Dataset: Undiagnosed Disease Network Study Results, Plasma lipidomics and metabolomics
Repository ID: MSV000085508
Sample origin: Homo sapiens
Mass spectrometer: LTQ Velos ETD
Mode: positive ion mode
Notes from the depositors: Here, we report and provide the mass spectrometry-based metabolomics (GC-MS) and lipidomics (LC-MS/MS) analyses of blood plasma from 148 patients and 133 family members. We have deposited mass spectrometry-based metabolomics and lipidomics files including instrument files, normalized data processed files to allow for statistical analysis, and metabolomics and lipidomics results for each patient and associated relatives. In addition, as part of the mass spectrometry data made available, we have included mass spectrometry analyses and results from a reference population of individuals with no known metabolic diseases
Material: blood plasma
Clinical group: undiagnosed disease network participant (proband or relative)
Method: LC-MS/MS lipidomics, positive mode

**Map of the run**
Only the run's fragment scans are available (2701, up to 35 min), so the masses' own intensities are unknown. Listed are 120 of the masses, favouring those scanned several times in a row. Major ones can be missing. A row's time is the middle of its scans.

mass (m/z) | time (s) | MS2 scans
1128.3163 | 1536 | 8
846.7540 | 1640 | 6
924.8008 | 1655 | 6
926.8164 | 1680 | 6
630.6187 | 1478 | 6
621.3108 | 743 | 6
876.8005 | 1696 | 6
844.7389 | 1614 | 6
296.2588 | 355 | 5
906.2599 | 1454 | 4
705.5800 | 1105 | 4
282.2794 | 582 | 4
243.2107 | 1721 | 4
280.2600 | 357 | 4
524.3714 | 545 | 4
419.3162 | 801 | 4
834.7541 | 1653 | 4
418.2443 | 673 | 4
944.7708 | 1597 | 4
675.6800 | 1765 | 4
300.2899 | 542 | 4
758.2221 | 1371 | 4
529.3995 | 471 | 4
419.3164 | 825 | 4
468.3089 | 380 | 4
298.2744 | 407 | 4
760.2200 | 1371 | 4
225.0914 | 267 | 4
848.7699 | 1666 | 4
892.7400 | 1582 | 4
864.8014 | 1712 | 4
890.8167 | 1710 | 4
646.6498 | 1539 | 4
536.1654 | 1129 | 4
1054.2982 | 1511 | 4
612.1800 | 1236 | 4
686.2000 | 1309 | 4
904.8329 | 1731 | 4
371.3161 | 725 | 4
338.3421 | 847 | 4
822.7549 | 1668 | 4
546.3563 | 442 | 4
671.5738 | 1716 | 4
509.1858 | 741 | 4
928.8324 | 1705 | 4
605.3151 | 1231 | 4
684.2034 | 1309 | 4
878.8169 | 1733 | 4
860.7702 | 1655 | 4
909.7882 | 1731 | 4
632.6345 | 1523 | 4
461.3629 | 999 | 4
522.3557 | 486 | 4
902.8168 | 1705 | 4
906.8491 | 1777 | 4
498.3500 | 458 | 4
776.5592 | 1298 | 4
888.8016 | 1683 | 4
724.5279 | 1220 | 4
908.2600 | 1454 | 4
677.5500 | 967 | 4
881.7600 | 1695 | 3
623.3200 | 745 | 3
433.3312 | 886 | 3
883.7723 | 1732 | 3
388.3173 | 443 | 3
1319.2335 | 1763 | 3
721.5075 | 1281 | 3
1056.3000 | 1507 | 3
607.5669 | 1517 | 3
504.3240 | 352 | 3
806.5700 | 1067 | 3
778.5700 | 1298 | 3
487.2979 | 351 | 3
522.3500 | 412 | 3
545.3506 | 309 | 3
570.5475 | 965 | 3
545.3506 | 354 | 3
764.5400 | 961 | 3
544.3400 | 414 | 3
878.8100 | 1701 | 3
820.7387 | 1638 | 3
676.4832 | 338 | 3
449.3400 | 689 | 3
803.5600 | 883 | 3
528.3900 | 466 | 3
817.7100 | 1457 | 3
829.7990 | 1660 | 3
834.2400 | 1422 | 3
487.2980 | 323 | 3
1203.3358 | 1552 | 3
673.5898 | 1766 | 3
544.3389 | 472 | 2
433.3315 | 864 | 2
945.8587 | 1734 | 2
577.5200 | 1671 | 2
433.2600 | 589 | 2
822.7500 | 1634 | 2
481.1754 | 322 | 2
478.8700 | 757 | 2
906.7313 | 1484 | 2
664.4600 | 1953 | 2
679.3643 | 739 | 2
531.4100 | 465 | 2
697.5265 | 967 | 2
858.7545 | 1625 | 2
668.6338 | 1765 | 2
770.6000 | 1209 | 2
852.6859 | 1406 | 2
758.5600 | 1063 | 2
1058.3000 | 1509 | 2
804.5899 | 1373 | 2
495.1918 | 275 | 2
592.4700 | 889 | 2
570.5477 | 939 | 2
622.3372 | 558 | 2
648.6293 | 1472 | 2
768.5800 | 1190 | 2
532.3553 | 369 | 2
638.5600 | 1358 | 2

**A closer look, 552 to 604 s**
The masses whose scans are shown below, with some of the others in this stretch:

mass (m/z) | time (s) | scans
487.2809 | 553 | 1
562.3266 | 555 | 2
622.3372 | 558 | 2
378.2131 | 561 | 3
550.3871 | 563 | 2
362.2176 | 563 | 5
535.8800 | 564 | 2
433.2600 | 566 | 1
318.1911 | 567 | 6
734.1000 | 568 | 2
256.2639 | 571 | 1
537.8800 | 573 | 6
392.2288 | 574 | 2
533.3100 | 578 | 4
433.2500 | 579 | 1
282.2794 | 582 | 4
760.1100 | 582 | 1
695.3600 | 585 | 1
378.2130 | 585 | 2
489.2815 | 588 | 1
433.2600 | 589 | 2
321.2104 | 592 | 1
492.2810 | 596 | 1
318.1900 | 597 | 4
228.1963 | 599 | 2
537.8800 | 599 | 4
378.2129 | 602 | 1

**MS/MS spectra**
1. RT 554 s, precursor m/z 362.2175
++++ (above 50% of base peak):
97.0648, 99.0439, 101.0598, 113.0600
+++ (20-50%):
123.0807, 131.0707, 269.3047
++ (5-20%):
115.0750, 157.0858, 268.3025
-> C17H32NO7+; most likely C17H28O7 as [M+NH4]+. No structure assigned.

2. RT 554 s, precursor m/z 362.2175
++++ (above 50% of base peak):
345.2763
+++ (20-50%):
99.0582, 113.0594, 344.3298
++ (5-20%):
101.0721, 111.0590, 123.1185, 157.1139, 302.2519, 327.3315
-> Ion formula C17H32NO7+; adduct and structure open. A better scan would help confirm this.

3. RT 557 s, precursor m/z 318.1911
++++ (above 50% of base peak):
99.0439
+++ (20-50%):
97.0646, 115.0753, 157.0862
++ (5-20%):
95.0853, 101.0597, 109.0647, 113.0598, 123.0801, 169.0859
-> C15H28NO6+; most likely C15H24O6 as [M+NH4]+. No structure assigned.
Chance of each structure for C15H24O6 [M+NH4]+: 11% CC=COC1C(C2COC(C)(C)O2)OC2OC(C)(C)OC21; 89% something else

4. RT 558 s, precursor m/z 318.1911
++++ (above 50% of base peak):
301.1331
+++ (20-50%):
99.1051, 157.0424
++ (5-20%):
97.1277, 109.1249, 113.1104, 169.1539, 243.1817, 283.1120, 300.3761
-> Ion formula C15H28NO6+; adduct and structure open. A better scan would help confirm this. Some main peaks are unassigned, so the spectrum may be mixed.

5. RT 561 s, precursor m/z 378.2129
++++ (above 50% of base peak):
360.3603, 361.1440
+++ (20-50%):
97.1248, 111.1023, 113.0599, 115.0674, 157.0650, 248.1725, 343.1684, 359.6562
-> Small ions: 113.0599 C6H9O2+.

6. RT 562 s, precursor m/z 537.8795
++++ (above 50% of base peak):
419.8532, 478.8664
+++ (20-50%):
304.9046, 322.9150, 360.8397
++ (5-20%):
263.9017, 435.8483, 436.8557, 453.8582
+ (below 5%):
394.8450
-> Likely inorganic or metal-containing ion.

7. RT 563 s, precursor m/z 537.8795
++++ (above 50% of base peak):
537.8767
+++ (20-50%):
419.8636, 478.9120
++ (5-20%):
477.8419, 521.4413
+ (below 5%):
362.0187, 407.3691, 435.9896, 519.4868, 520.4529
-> Likely inorganic or metal-containing ion.

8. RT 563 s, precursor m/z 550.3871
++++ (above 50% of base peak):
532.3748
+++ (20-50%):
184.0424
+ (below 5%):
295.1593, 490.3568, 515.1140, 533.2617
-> Tentative composition C28H57NO7P+. A better scan would help confirm this.

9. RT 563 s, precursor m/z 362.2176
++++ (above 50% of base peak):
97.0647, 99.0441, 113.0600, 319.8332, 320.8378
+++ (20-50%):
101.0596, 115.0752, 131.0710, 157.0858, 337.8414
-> C17H32NO7+; most likely C17H28O7 as [M+NH4]+. No structure assigned. A better scan would help confirm this.

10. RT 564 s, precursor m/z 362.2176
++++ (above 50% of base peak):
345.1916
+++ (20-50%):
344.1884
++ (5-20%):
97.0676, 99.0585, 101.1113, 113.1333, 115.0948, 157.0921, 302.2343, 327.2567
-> Mass differences fit NH3 to 345.1916. C17H32NO7+; most likely C17H28O7 as [M+NH4]+. No structure assigned. A better scan would help confirm this.

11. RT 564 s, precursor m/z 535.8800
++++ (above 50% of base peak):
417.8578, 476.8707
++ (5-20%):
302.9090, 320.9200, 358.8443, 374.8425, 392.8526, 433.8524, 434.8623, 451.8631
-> Likely inorganic or metal-containing ion.

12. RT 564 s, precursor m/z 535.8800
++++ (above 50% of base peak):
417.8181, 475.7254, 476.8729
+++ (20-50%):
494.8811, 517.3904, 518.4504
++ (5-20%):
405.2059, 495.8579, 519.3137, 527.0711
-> Likely inorganic or metal-containing ion. A better scan would help confirm this.

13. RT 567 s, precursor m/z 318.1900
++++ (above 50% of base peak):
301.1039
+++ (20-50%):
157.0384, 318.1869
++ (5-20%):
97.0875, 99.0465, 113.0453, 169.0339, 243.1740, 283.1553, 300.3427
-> Ion formula C15H28NO6+; adduct and structure open. A better scan would help confirm this. Some main peaks are unassigned, so the spectrum may be mixed.

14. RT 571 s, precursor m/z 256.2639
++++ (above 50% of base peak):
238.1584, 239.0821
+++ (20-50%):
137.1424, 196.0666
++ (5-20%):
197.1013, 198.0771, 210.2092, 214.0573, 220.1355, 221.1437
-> Tentative composition C16H34NO+. A better scan would help confirm this.

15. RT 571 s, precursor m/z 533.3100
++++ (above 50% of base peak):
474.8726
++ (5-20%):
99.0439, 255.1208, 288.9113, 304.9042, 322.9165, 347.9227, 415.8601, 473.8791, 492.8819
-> Tentative composition C30H45O8+. A better scan would help confirm this.

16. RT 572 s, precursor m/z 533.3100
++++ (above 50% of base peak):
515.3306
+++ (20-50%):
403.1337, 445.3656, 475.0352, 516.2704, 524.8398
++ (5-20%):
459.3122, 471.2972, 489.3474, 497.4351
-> Tentative composition C30H45O8+. A better scan would help confirm this.

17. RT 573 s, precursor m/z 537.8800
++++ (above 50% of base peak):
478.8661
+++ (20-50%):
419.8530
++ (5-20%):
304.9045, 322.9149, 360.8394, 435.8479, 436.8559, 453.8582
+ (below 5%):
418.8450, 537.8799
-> Likely inorganic or metal-containing ion.

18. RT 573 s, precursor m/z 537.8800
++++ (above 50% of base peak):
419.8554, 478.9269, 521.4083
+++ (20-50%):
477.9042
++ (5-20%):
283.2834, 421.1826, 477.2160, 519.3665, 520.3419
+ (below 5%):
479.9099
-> Likely inorganic or metal-containing ion. A better scan would help confirm this.

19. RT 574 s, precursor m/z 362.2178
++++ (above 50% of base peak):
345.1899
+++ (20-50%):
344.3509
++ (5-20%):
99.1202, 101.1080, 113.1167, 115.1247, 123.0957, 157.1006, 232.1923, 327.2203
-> C17H32NO7+; most likely C17H28O7 as [M+NH4]+. No structure assigned. A better scan would help confirm this.

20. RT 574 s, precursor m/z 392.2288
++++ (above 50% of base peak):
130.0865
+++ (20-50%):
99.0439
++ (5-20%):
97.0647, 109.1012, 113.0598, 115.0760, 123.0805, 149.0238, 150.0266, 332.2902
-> Small ions: 130.0865 C6H12NO2+, 115.0760 C6H11O2+, 113.0598 C6H9O2+, 99.0439 C5H7O2+, 97.0647 C6H9O+. Formula candidates: C18H34NO8+ 0.39; C19H38NO3S2+ 0.15.

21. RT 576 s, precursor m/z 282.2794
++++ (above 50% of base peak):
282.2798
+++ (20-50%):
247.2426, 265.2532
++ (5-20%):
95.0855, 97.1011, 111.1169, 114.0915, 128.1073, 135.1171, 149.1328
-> Mass differences fit NH3 to 265.2532, H2O + NH3 to 247.2426. A weak lead: FA 18:1 amide, C18H35NO, [M+H]+.

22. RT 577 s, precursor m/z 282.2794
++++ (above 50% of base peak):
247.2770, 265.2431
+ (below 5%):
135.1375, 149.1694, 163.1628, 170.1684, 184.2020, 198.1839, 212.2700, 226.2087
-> Ion formula C18H36NO+; adduct and structure open. A better scan would help confirm this. Some main peaks are unassigned, so the spectrum may be mixed.

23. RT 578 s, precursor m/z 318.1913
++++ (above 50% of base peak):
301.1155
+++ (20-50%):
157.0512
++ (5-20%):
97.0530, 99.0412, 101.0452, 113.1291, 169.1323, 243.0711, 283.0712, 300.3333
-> Ion formula C15H28NO6+; adduct and structure open. A better scan would help confirm this. Some main peaks are unassigned, so the spectrum may be mixed.

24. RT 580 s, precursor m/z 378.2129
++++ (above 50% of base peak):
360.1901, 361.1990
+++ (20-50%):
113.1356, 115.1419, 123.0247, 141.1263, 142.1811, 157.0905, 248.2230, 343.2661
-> Tentative composition C17H32NO8+. A better scan would help confirm this.

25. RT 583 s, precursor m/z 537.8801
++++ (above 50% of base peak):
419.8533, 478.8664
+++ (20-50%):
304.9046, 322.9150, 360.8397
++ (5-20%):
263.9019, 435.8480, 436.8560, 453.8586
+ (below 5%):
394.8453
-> Likely inorganic or metal-containing ion.

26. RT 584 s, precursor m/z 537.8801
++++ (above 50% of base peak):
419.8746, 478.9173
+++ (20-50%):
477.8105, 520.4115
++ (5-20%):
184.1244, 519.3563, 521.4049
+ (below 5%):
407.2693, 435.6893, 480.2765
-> Likely inorganic or metal-containing ion. A better scan would help confirm this.

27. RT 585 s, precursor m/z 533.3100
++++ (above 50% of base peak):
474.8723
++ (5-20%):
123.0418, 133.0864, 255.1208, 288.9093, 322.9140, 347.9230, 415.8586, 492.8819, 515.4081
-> Tentative composition C30H45O8+. A better scan would help confirm this.

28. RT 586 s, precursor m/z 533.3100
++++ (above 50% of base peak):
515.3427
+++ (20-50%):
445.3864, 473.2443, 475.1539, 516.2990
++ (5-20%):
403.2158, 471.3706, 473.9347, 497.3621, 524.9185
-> Tentative composition C30H45O8+. A better scan would help confirm this.

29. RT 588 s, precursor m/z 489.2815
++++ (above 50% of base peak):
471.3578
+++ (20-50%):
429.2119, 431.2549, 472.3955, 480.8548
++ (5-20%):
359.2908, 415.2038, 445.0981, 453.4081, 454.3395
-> Tentative composition C26H42NaO7+. A better scan would help confirm this.

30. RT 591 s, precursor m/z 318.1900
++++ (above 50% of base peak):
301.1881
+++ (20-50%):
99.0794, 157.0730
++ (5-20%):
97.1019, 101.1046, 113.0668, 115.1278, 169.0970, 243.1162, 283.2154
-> Ion formula C15H28NO6+; adduct and structure open. A better scan would help confirm this.

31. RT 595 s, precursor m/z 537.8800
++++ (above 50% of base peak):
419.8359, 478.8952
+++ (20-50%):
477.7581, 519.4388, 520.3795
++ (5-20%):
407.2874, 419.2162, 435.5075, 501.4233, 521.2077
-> Likely inorganic or metal-containing ion. A better scan would help confirm this.

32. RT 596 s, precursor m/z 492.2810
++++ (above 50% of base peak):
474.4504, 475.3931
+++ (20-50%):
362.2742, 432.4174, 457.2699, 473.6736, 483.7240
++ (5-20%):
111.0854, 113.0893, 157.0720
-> Tentative composition C23H42NO10+. A better scan would help confirm this.

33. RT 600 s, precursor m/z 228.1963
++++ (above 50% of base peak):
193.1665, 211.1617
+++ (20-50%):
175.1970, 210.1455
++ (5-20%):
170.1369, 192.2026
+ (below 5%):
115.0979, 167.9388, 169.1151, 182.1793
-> Tentative composition C13H26NO2+. A better scan would help confirm this. Some main peaks are unassigned, so the spectrum may be mixed.

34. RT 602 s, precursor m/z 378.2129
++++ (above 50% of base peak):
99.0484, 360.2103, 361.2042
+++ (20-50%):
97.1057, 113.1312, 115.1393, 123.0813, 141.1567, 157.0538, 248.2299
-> Tentative composition C17H32NO8+. A better scan would help confirm this.

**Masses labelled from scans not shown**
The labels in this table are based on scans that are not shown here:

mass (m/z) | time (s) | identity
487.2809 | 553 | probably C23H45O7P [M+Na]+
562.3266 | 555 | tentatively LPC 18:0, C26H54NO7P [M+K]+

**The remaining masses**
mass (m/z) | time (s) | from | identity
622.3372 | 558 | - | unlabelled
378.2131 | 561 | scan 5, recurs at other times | unlabelled (perhaps background, or a peak's tail)
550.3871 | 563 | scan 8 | tentatively C28H57NO7P+
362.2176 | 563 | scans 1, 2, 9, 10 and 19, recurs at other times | probably C17H28O7 [M+NH4]+ (perhaps background, or a peak's tail)
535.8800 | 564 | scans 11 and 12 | probably an inorganic or metal-containing ion
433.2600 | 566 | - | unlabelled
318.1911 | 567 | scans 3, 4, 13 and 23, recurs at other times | probably C15H24O6 [M+NH4]+ (perhaps background, or a peak's tail)
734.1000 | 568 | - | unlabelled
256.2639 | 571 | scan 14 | tentatively C16H34NO+
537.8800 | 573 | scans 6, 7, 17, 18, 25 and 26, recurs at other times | probably an inorganic or metal-containing ion (perhaps background, or a peak's tail)
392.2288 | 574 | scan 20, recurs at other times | unlabelled (perhaps background, or a peak's tail)
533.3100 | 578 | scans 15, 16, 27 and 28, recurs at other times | tentatively C30H45O8+ (perhaps background, or a peak's tail)
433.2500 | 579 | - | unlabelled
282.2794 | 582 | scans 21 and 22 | tentatively FA 18:1 amide, C18H35NO [M+H]+, usually a lab contaminant
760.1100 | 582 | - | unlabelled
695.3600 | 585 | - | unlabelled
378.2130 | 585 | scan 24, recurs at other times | tentatively C17H32NO8+ (perhaps background, or a peak's tail)
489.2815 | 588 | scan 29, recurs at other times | tentatively C26H42NaO7+ (perhaps background, or a peak's tail)
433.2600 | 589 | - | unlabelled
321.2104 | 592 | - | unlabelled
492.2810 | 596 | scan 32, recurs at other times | tentatively C23H42NO10+ (perhaps background, or a peak's tail)
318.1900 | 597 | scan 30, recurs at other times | probably C15H28NO6+ (perhaps background, or a peak's tail)
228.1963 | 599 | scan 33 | tentatively C13H26NO2+ (the spectrum may be mixed)
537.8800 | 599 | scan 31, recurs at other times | probably an inorganic or metal-containing ion (perhaps background, or a peak's tail)
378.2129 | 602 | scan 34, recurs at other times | tentatively C17H32NO8+ (perhaps background, or a peak's tail)